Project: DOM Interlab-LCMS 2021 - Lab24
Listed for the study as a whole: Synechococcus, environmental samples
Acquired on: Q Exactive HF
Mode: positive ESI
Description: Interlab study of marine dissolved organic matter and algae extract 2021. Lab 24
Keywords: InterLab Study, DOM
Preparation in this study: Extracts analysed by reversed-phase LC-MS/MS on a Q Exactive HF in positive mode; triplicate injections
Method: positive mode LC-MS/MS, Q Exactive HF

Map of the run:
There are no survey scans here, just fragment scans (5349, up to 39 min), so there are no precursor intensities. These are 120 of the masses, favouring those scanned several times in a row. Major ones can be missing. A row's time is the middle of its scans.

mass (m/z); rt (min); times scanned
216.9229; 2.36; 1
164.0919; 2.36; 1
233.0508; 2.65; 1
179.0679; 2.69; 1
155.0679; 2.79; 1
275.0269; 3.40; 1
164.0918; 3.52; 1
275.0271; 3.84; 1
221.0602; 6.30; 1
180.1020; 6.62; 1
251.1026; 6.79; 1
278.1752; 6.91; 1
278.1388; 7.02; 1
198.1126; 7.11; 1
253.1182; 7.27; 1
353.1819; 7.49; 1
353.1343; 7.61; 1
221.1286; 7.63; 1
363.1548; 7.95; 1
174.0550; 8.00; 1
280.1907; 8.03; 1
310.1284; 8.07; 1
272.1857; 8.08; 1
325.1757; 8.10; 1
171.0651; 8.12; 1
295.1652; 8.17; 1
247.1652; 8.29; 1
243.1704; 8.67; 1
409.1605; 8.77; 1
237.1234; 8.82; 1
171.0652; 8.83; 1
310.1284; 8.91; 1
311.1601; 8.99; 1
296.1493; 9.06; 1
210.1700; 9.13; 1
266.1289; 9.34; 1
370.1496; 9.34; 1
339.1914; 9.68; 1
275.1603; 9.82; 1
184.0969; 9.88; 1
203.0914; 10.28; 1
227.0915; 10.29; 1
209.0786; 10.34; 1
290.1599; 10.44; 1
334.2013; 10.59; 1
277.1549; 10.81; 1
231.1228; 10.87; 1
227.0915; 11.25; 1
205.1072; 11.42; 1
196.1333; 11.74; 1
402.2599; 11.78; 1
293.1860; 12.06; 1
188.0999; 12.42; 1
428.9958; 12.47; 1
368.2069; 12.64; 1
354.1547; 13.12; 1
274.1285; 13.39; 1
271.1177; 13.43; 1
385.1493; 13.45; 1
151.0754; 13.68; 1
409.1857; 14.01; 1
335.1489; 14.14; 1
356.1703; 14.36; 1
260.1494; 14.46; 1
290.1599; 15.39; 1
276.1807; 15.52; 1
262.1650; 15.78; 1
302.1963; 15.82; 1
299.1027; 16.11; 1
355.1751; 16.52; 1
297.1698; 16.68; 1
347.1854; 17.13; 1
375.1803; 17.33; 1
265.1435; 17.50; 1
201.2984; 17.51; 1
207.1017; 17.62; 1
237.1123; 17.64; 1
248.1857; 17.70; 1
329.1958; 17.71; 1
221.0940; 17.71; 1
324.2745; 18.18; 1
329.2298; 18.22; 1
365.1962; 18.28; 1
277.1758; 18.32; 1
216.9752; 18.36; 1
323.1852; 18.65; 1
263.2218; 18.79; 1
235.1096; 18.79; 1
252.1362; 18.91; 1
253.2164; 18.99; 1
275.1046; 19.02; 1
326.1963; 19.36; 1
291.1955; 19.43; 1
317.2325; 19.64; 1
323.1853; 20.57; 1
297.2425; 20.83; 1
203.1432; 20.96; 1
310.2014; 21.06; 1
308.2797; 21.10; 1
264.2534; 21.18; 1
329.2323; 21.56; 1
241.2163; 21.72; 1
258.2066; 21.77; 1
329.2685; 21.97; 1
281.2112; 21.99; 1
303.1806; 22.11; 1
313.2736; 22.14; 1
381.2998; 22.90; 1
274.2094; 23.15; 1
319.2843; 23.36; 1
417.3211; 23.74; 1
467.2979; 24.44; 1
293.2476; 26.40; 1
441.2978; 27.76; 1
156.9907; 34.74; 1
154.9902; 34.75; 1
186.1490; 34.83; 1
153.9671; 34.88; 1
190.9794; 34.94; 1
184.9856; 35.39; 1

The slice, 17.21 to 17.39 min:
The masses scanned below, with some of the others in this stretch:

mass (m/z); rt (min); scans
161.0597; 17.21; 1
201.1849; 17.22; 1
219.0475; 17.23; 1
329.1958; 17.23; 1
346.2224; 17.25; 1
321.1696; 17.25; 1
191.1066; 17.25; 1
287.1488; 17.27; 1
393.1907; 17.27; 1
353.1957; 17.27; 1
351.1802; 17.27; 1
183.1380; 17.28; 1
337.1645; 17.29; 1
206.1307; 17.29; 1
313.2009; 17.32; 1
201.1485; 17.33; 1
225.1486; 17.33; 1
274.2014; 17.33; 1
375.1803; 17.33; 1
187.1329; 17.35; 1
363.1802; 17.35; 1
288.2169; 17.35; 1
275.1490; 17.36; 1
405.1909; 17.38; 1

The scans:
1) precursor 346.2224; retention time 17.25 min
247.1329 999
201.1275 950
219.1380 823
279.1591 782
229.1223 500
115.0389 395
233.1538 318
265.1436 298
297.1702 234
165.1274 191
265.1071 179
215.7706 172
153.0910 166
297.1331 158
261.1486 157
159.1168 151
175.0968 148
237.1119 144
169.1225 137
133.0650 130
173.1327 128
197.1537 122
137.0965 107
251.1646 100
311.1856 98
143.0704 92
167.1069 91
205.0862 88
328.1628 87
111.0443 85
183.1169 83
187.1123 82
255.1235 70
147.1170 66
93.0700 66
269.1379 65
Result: Ion C17H32NO6+, likely [M+NH4]+ of C17H28O6; structure open. Estimated probability 0.98.
Assigned peaks:
m/z 311.1856 C17H27O5+
m/z 297.1702 C16H25O5+
m/z 279.1591 C16H23O4+
m/z 269.1379 C14H21O5+
m/z 265.1436 C15H21O4+
m/z 261.1486 C16H21O3+
m/z 251.1646 C15H23O3+
m/z 247.1329 C15H19O3+
m/z 233.1538 C15H21O2+
m/z 229.1223 C15H17O2+
m/z 219.1380 C14H19O2+
m/z 201.1275 C14H17O+
m/z 197.1537 C12H21O2+
m/z 187.1123 C13H15O+
m/z 183.1169 C14H15+
m/z 175.0968 C8H15O4+
m/z 173.1327 C13H17+
m/z 169.1225 C10H17O2+
m/z 167.1069 C10H15O2+
m/z 165.1274 C11H17O+
m/z 159.1168 C12H15+
m/z 153.0910 C9H13O2+
m/z 147.1170 C11H15+
m/z 143.0704 C7H11O3+
m/z 137.0965 C9H13O+
m/z 133.0650 C9H9O+
m/z 115.0389 C5H7O3+
m/z 111.0443 C6H7O2+
m/z 93.0700 C7H9+

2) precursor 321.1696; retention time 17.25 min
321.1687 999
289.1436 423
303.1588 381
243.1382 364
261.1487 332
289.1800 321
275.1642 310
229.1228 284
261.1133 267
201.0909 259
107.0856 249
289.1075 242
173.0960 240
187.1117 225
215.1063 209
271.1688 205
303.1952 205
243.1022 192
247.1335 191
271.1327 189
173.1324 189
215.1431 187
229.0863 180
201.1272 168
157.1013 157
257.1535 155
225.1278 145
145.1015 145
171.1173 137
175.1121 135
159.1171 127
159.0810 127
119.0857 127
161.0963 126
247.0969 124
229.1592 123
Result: The ion is C18H25O5+. Estimated probability 1.00.
Assigned peaks:
m/z 321.1687 precursor
m/z 303.1588 C18H23O4+
m/z 289.1436 C17H21O4+
m/z 275.1642 C17H23O3+
m/z 271.1327 C17H19O3+
m/z 261.1487 C16H21O3+
m/z 261.1133 C15H17O4+
m/z 257.1535 C17H21O2+
m/z 247.1335 C15H19O3+
m/z 247.0969 C14H15O4+
m/z 243.1382 C16H19O2+
m/z 243.1022 C15H15O3+
m/z 229.1592 C16H21O+
m/z 229.1228 C15H17O2+
m/z 225.1278 C16H17O+
m/z 215.1431 C15H19O+
m/z 215.1063 C14H15O2+
m/z 201.1272 C14H17O+
m/z 201.0909 C13H13O2+
m/z 187.1117 C13H15O+
m/z 175.1121 C12H15O+
m/z 173.1324 C13H17+
m/z 173.0960 C12H13O+
m/z 171.1173 C13H15+
m/z 161.0963 C11H13O+
m/z 159.1171 C12H15+
m/z 159.0810 C11H11O+
m/z 157.1013 C12H13+
m/z 145.1015 C11H13+
m/z 119.0857 C9H11+
m/z 107.0856 C8H11+

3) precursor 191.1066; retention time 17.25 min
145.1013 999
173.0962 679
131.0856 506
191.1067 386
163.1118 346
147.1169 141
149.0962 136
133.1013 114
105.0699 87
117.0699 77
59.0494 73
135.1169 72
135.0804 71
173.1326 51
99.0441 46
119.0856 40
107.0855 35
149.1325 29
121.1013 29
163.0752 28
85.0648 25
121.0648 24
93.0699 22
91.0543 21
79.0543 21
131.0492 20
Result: The ion is C12H15O2+. Estimated probability 1.00.
Assigned peaks:
m/z 191.1067 precursor
m/z 173.0962 C12H13O+
m/z 163.1118 C11H15O+
m/z 149.0962 C10H13O+
m/z 147.1169 C11H15+
m/z 145.1013 C11H13+
m/z 135.1169 C10H15+
m/z 135.0804 C9H11O+
m/z 133.1013 C10H13+
m/z 131.0856 C10H11+
m/z 119.0856 C9H11+
m/z 117.0699 C9H9+
m/z 105.0699 C8H9+
m/z 99.0441 C5H7O2+
m/z 59.0494 C3H7O+

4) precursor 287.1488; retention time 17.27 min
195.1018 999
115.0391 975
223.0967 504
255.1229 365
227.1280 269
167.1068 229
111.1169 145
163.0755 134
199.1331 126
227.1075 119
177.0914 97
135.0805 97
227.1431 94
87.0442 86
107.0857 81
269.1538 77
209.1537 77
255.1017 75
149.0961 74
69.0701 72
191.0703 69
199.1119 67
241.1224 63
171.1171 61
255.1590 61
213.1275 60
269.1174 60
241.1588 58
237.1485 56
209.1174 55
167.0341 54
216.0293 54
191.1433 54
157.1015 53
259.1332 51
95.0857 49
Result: Ion C14H23O6+, likely [M+H]+ of C14H22O6; structure open. Estimated probability 0.99.
Assigned peaks:
m/z 255.1229 C13H19O5+
m/z 227.1280 C12H19O4+
m/z 223.0967 C12H15O4+
m/z 209.1537 C13H21O2+
m/z 209.1174 C12H17O3+
m/z 199.1331 C11H19O3+
m/z 195.1018 C11H15O3+
m/z 191.1433 C13H19O+
m/z 191.0703 C11H11O3+
m/z 177.0914 C11H13O2+
m/z 171.1171 C13H15+
m/z 167.1068 C10H15O2+
m/z 157.1015 C12H13+
m/z 149.0961 C10H13O+
m/z 135.0805 C9H11O+
m/z 115.0391 C5H7O3+
m/z 111.1169 C8H15+
m/z 107.0857 C8H11+
m/z 95.0857 C7H11+
m/z 87.0442 C4H7O2+
m/z 69.0701 C5H9+

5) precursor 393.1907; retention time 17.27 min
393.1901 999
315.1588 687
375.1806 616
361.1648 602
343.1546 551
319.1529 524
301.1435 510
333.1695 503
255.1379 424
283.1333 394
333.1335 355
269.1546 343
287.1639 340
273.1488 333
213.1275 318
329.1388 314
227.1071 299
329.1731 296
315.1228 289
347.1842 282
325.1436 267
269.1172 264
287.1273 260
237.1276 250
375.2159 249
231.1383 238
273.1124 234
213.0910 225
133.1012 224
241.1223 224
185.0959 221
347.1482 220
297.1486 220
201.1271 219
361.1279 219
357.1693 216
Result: Ion C21H29O7+, likely [M+H]+ of C21H28O7; structure open. Estimated probability 0.75.
Assigned peaks:
m/z 393.1901 precursor
m/z 375.1806 C21H27O6+
m/z 361.1648 C20H25O6+
m/z 357.1693 C21H25O5+
m/z 343.1546 C20H23O5+
m/z 333.1695 C19H25O5+
m/z 333.1335 C18H21O6+
m/z 329.1388 C19H21O5+
m/z 325.1436 C20H21O4+
m/z 315.1588 C19H23O4+
m/z 315.1228 C18H19O5+
m/z 301.1435 C18H21O4+
m/z 297.1486 C19H21O3+
m/z 287.1639 C18H23O3+
m/z 287.1273 C17H19O4+
m/z 283.1333 C18H19O3+
m/z 273.1488 C17H21O3+
m/z 273.1124 C16H17O4+
m/z 269.1546 C18H21O2+
m/z 255.1379 C17H19O2+
m/z 241.1223 C16H17O2+
m/z 231.1383 C15H19O2+
m/z 227.1071 C15H15O2+
m/z 213.1275 C15H17O+
m/z 213.0910 C14H13O2+
m/z 201.1271 C14H17O+
m/z 185.0959 C13H13O+
m/z 133.1012 C10H13+

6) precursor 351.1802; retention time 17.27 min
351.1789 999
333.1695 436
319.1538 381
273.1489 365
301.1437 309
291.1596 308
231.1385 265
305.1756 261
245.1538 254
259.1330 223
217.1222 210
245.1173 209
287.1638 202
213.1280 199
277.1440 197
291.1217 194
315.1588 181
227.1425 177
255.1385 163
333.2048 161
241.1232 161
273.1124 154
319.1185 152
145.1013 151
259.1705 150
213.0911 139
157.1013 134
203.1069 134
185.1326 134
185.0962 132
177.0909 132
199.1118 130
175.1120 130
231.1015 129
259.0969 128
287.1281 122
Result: Ion C19H27O6+, likely [M+H]+ of C19H26O6; structure open. Estimated probability 0.88.
Assigned peaks:
m/z 351.1789 precursor
m/z 333.1695 C19H25O5+
m/z 319.1538 C18H23O5+
m/z 315.1588 C19H23O4+
m/z 305.1756 C18H25O4+
m/z 301.1437 C18H21O4+
m/z 291.1596 C17H23O4+
m/z 287.1638 C18H23O3+
m/z 287.1281 C17H19O4+
m/z 277.1440 C16H21O4+
m/z 273.1489 C17H21O3+
m/z 273.1124 C16H17O4+
m/z 259.1705 C17H23O2+
m/z 259.1330 C16H19O3+
m/z 255.1385 C17H19O2+
m/z 245.1538 C16H21O2+
m/z 245.1173 C15H17O3+
m/z 241.1232 C16H17O2+
m/z 231.1385 C15H19O2+
m/z 231.1015 C14H15O3+
m/z 227.1425 C16H19O+
m/z 217.1222 C14H17O2+
m/z 213.1280 C15H17O+
m/z 203.1069 C13H15O2+
m/z 199.1118 C14H15O+
m/z 185.1326 C14H17+
m/z 185.0962 C13H13O+
m/z 177.0909 C11H13O2+
m/z 175.1120 C12H15O+
m/z 157.1013 C12H13+
m/z 145.1013 C11H13+

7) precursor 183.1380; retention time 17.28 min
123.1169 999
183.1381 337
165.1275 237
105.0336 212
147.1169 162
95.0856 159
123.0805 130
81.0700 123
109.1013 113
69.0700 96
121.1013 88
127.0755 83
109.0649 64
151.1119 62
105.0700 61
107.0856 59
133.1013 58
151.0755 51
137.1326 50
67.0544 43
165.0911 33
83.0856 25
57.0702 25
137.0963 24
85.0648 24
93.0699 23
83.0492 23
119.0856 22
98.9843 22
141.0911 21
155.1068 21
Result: Ion C11H19O2+, likely [M+H]+ of C11H18O2; structure open. Estimated probability 0.78.
Assigned peaks:
m/z 183.1381 precursor
m/z 165.1275 C11H17O+
m/z 151.1119 C10H15O+
m/z 147.1169 C11H15+
m/z 137.1326 C10H17+
m/z 133.1013 C10H13+
m/z 127.0755 C7H11O2+
m/z 123.1169 C9H15+
m/z 123.0805 C8H11O+
m/z 121.1013 C9H13+
m/z 109.1013 C8H13+
m/z 109.0649 C7H9O+
m/z 107.0856 C8H11+
m/z 105.0700 C8H9+
m/z 95.0856 C7H11+
m/z 81.0700 C6H9+
m/z 69.0700 C5H9+
m/z 67.0544 C5H7+
Candidates for C11H18O2 [M+H]+, with the chance of each:
CC1(C)CCCC2(C)OC(=O)CC12: 0.09
6-(3-hexenyl)tetrahydro-2H-pyran-2-one, CCC=CCCC1CCCC(=O)O1: 0.07
none of these: 0.84

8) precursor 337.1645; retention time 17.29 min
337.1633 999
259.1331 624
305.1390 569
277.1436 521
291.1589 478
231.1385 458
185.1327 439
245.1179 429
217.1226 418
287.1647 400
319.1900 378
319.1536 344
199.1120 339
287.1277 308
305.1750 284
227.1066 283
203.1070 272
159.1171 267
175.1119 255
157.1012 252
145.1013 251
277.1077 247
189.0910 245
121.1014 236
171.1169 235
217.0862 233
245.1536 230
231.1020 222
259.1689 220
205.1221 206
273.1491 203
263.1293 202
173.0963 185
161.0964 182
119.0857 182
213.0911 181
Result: Ion C18H25O6+, likely [M+H]+ of C18H24O6; structure open. Estimated probability 0.84.
Assigned peaks:
m/z 337.1633 precursor
m/z 319.1536 C18H23O5+
m/z 305.1390 C17H21O5+
m/z 291.1589 C17H23O4+
m/z 287.1277 C17H19O4+
m/z 277.1436 C16H21O4+
m/z 277.1077 C15H17O5+
m/z 273.1491 C17H21O3+
m/z 259.1689 C17H23O2+
m/z 259.1331 C16H19O3+
m/z 245.1536 C16H21O2+
m/z 245.1179 C15H17O3+
m/z 231.1385 C15H19O2+
m/z 231.1020 C14H15O3+
m/z 227.1066 C15H15O2+
m/z 217.1226 C14H17O2+
m/z 217.0862 C13H13O3+
m/z 205.1221 C13H17O2+
m/z 203.1070 C13H15O2+
m/z 199.1120 C14H15O+
m/z 189.0910 C12H13O2+
m/z 185.1327 C14H17+
m/z 175.1119 C12H15O+
m/z 173.0963 C12H13O+
m/z 171.1169 C13H15+
m/z 161.0964 C11H13O+
m/z 159.1171 C12H15+
m/z 157.1012 C12H13+
m/z 145.1013 C11H13+
m/z 121.1014 C9H13+
m/z 119.0857 C9H11+

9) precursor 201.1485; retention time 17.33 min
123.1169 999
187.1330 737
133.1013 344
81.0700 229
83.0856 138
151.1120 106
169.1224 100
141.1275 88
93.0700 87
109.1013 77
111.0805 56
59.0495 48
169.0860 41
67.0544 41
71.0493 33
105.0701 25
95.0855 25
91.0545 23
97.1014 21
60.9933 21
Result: Ion C11H21O3+, likely [M+H]+ of C11H20O3; structure open. Estimated probability 0.95.
Assigned peaks:
m/z 187.1330 C10H19O3+
m/z 169.1224 C10H17O2+
m/z 151.1120 C10H15O+
m/z 141.1275 C9H17O+
m/z 133.1013 C10H13+
m/z 123.1169 C9H15+
m/z 111.0805 C7H11O+
m/z 109.1013 C8H13+
m/z 93.0700 C7H9+
m/z 83.0856 C6H11+
m/z 81.0700 C6H9+
m/z 67.0544 C5H7+
m/z 59.0495 C3H7O+

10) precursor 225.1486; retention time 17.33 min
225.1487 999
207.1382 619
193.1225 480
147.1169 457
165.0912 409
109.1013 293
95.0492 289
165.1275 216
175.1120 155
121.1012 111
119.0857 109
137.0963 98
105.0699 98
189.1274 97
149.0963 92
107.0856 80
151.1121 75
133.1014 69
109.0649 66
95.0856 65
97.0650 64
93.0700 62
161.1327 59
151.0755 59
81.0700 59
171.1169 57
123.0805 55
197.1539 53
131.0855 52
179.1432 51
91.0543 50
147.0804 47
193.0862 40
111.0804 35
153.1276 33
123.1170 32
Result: The ion is C13H21O3+. Estimated probability 1.00.
Assigned peaks:
m/z 225.1487 precursor
m/z 207.1382 C13H19O2+
m/z 197.1539 C12H21O2+
m/z 193.1225 C12H17O2+
m/z 189.1274 C13H17O+
m/z 179.1432 C12H19O+
m/z 175.1120 C12H15O+
m/z 171.1169 C13H15+
m/z 165.1275 C11H17O+
m/z 165.0912 C10H13O2+
m/z 161.1327 C12H17+
m/z 153.1276 C10H17O+
m/z 151.1121 C10H15O+
m/z 151.0755 C9H11O2+
m/z 149.0963 C10H13O+
m/z 147.1169 C11H15+
m/z 147.0804 C10H11O+
m/z 137.0963 C9H13O+
m/z 133.1014 C10H13+
m/z 131.0855 C10H11+
m/z 123.1170 C9H15+
m/z 123.0805 C8H11O+
m/z 121.1012 C9H13+
m/z 119.0857 C9H11+
m/z 111.0804 C7H11O+
m/z 109.1013 C8H13+
m/z 109.0649 C7H9O+
m/z 107.0856 C8H11+
m/z 105.0699 C8H9+
m/z 97.0650 C6H9O+
m/z 95.0856 C7H11+
m/z 95.0492 C6H7O+
m/z 93.0700 C7H9+
m/z 91.0543 C7H7+
m/z 81.0700 C6H9+

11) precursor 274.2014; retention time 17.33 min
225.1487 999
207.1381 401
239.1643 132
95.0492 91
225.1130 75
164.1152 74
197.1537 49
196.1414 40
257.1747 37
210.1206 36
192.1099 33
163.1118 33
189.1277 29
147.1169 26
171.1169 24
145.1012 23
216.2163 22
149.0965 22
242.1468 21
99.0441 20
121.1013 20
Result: Ion C14H28NO4+, likely [M+NH4]+ of C14H24O4; structure open. Estimated probability 0.97.
Assigned peaks:
m/z 239.1643 C14H23O3+
m/z 225.1487 C13H21O3+
m/z 207.1381 C13H19O2+
m/z 197.1537 C12H21O2+
m/z 95.0492 C6H7O+

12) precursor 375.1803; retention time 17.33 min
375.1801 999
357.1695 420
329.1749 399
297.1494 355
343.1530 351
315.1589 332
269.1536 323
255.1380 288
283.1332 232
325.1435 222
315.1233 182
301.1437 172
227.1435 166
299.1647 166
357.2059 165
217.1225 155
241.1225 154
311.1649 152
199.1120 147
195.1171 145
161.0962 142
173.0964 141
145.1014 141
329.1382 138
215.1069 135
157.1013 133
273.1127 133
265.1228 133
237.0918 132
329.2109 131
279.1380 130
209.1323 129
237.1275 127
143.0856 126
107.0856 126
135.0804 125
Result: The ion is C21H27O6+. Estimated probability 0.99.
Assigned peaks:
m/z 375.1801 precursor
m/z 357.1695 C21H25O5+
m/z 329.1749 C20H25O4+
m/z 329.1382 C19H21O5+
m/z 325.1435 C20H21O4+
m/z 315.1589 C19H23O4+
m/z 315.1233 C18H19O5+
m/z 311.1649 C20H23O3+
m/z 301.1437 C18H21O4+
m/z 299.1647 C19H23O3+
m/z 297.1494 C19H21O3+
m/z 283.1332 C18H19O3+
m/z 279.1380 C19H19O2+
m/z 273.1127 C16H17O4+
m/z 269.1536 C18H21O2+
m/z 265.1228 C18H17O2+
m/z 255.1380 C17H19O2+
m/z 241.1225 C16H17O2+
m/z 237.1275 C17H17O+
m/z 227.1435 C16H19O+
m/z 217.1225 C14H17O2+
m/z 215.1069 C14H15O2+
m/z 209.1323 C16H17+
m/z 199.1120 C14H15O+
m/z 195.1171 C15H15+
m/z 173.0964 C12H13O+
m/z 161.0962 C11H13O+
m/z 157.1013 C12H13+
m/z 145.1014 C11H13+
m/z 143.0856 C11H11+
m/z 135.0804 C9H11O+
m/z 107.0856 C8H11+

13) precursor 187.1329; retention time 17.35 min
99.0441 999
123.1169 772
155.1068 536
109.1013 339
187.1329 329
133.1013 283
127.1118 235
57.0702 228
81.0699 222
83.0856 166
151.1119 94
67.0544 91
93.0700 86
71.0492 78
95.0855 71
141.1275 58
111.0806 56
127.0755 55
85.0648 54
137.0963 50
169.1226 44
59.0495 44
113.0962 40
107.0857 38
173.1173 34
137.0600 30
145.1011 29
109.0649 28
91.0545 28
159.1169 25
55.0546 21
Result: The ion is C10H19O3+. Estimated probability 1.00.
Assigned peaks:
m/z 187.1329 precursor
m/z 169.1226 C10H17O2+
m/z 155.1068 C9H15O2+
m/z 151.1119 C10H15O+
m/z 141.1275 C9H17O+
m/z 137.0963 C9H13O+
m/z 133.1013 C10H13+
m/z 127.1118 C8H15O+
m/z 127.0755 C7H11O2+
m/z 123.1169 C9H15+
m/z 113.0962 C7H13O+
m/z 111.0806 C7H11O+
m/z 109.1013 C8H13+
m/z 99.0441 C5H7O2+
m/z 95.0855 C7H11+
m/z 93.0700 C7H9+
m/z 85.0648 C5H9O+
m/z 83.0856 C6H11+
m/z 81.0699 C6H9+
m/z 71.0492 C4H7O+
m/z 67.0544 C5H7+
m/z 59.0495 C3H7O+
m/z 57.0702 C4H9+

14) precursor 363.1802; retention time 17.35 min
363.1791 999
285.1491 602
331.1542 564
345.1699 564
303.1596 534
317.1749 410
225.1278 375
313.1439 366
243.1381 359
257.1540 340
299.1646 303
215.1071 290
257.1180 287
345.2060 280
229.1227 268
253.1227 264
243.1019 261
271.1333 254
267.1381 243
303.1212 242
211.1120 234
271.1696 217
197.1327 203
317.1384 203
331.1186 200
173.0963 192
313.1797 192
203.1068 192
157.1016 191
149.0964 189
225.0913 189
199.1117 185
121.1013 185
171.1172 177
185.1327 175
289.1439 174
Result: Ion C20H27O6+, likely [M+H]+ of C20H26O6; structure open. Estimated probability 0.87.
Assigned peaks:
m/z 363.1791 precursor
m/z 345.1699 C20H25O5+
m/z 331.1542 C19H23O5+
m/z 317.1749 C19H25O4+
m/z 317.1384 C18H21O5+
m/z 313.1439 C19H21O4+
m/z 303.1596 C18H23O4+
m/z 299.1646 C19H23O3+
m/z 289.1439 C17H21O4+
m/z 285.1491 C18H21O3+
m/z 271.1696 C18H23O2+
m/z 271.1333 C17H19O3+
m/z 267.1381 C18H19O2+
m/z 257.1540 C17H21O2+
m/z 257.1180 C16H17O3+
m/z 253.1227 C17H17O2+
m/z 243.1381 C16H19O2+
m/z 243.1019 C15H15O3+
m/z 229.1227 C15H17O2+
m/z 225.1278 C16H17O+
m/z 215.1071 C14H15O2+
m/z 211.1120 C15H15O+
m/z 203.1068 C13H15O2+
m/z 199.1117 C14H15O+
m/z 197.1327 C15H17+
m/z 185.1327 C14H17+
m/z 173.0963 C12H13O+
m/z 171.1172 C13H15+
m/z 157.1016 C12H13+
m/z 149.0964 C10H13O+
m/z 121.1013 C9H13+

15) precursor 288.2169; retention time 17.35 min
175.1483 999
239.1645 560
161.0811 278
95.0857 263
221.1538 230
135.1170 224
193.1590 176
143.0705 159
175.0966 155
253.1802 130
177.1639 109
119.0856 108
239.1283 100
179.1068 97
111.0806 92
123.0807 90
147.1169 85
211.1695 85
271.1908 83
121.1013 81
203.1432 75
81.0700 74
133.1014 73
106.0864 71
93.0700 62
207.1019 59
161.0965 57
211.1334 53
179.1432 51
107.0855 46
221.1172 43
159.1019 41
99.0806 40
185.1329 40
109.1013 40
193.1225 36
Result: The ion is C15H30NO4+. Estimated probability 1.00.
Assigned peaks:
m/z 271.1908 C15H27O4+
m/z 253.1802 C15H25O3+
m/z 239.1645 C14H23O3+
m/z 221.1538 C14H21O2+
m/z 211.1695 C13H23O2+
m/z 211.1334 C12H19O3+
m/z 203.1432 C14H19O+
m/z 193.1590 C13H21O+
m/z 185.1329 C14H17+
m/z 179.1432 C12H19O+
m/z 177.1639 C13H21+
m/z 175.1483 C13H19+
m/z 175.0966 C8H15O4+
m/z 161.0811 C7H13O4+
m/z 159.1019 C8H15O3+
m/z 147.1169 C11H15+
m/z 143.0705 C7H11O3+
m/z 135.1170 C10H15+
m/z 133.1014 C10H13+
m/z 123.0807 C8H11O+
m/z 121.1013 C9H13+
m/z 119.0856 C9H11+
m/z 111.0806 C7H11O+
m/z 107.0855 C8H11+
m/z 99.0806 C6H11O+
m/z 95.0857 C7H11+
m/z 93.0700 C7H9+
m/z 81.0700 C6H9+

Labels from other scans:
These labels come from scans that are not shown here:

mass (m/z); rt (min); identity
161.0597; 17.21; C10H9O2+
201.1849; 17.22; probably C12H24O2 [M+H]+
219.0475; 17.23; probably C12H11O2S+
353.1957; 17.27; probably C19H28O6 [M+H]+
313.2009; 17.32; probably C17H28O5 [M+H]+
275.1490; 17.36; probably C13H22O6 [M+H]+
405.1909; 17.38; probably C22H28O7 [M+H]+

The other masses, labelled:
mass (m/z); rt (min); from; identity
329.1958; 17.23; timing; probably [M+H]+ of the molecule that gives 346.2224 (C17H28O6)
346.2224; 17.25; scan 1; probably C17H28O6 [M+NH4]+
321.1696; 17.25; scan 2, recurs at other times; C18H25O5+ (perhaps background, or a peak's tail)
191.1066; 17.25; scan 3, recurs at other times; C12H15O2+ (perhaps background, or a peak's tail)
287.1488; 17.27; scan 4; probably C14H22O6 [M+H]+
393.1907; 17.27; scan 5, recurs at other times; probably C21H28O7 [M+H]+ (perhaps background, or a peak's tail)
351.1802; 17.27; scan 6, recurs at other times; probably C19H26O6 [M+H]+ (perhaps background, or a peak's tail)
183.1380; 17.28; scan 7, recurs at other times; probably C11H18O2 [M+H]+ (perhaps background, or a peak's tail)
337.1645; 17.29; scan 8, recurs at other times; probably C18H24O6 [M+H]+ (perhaps background, or a peak's tail)
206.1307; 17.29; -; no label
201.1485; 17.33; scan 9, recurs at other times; probably C11H20O3 [M+H]+ (perhaps background, or a peak's tail)
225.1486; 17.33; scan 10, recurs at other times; C13H21O3+ (perhaps background, or a peak's tail)
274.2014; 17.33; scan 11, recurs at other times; probably C14H24O4 [M+NH4]+ (perhaps background, or a peak's tail)
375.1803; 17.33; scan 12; C21H27O6+
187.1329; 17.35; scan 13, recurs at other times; C10H19O3+ (perhaps background, or a peak's tail)
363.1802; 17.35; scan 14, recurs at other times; probably C20H26O6 [M+H]+ (perhaps background, or a peak's tail)
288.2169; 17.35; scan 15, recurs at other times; C15H30NO4+ (perhaps background, or a peak's tail)

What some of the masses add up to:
- At 17.25 min, 2 masses probably come from one molecule, C17H28O6: 346.2224 [M+NH4]+ and 329.1958 [M+H]+.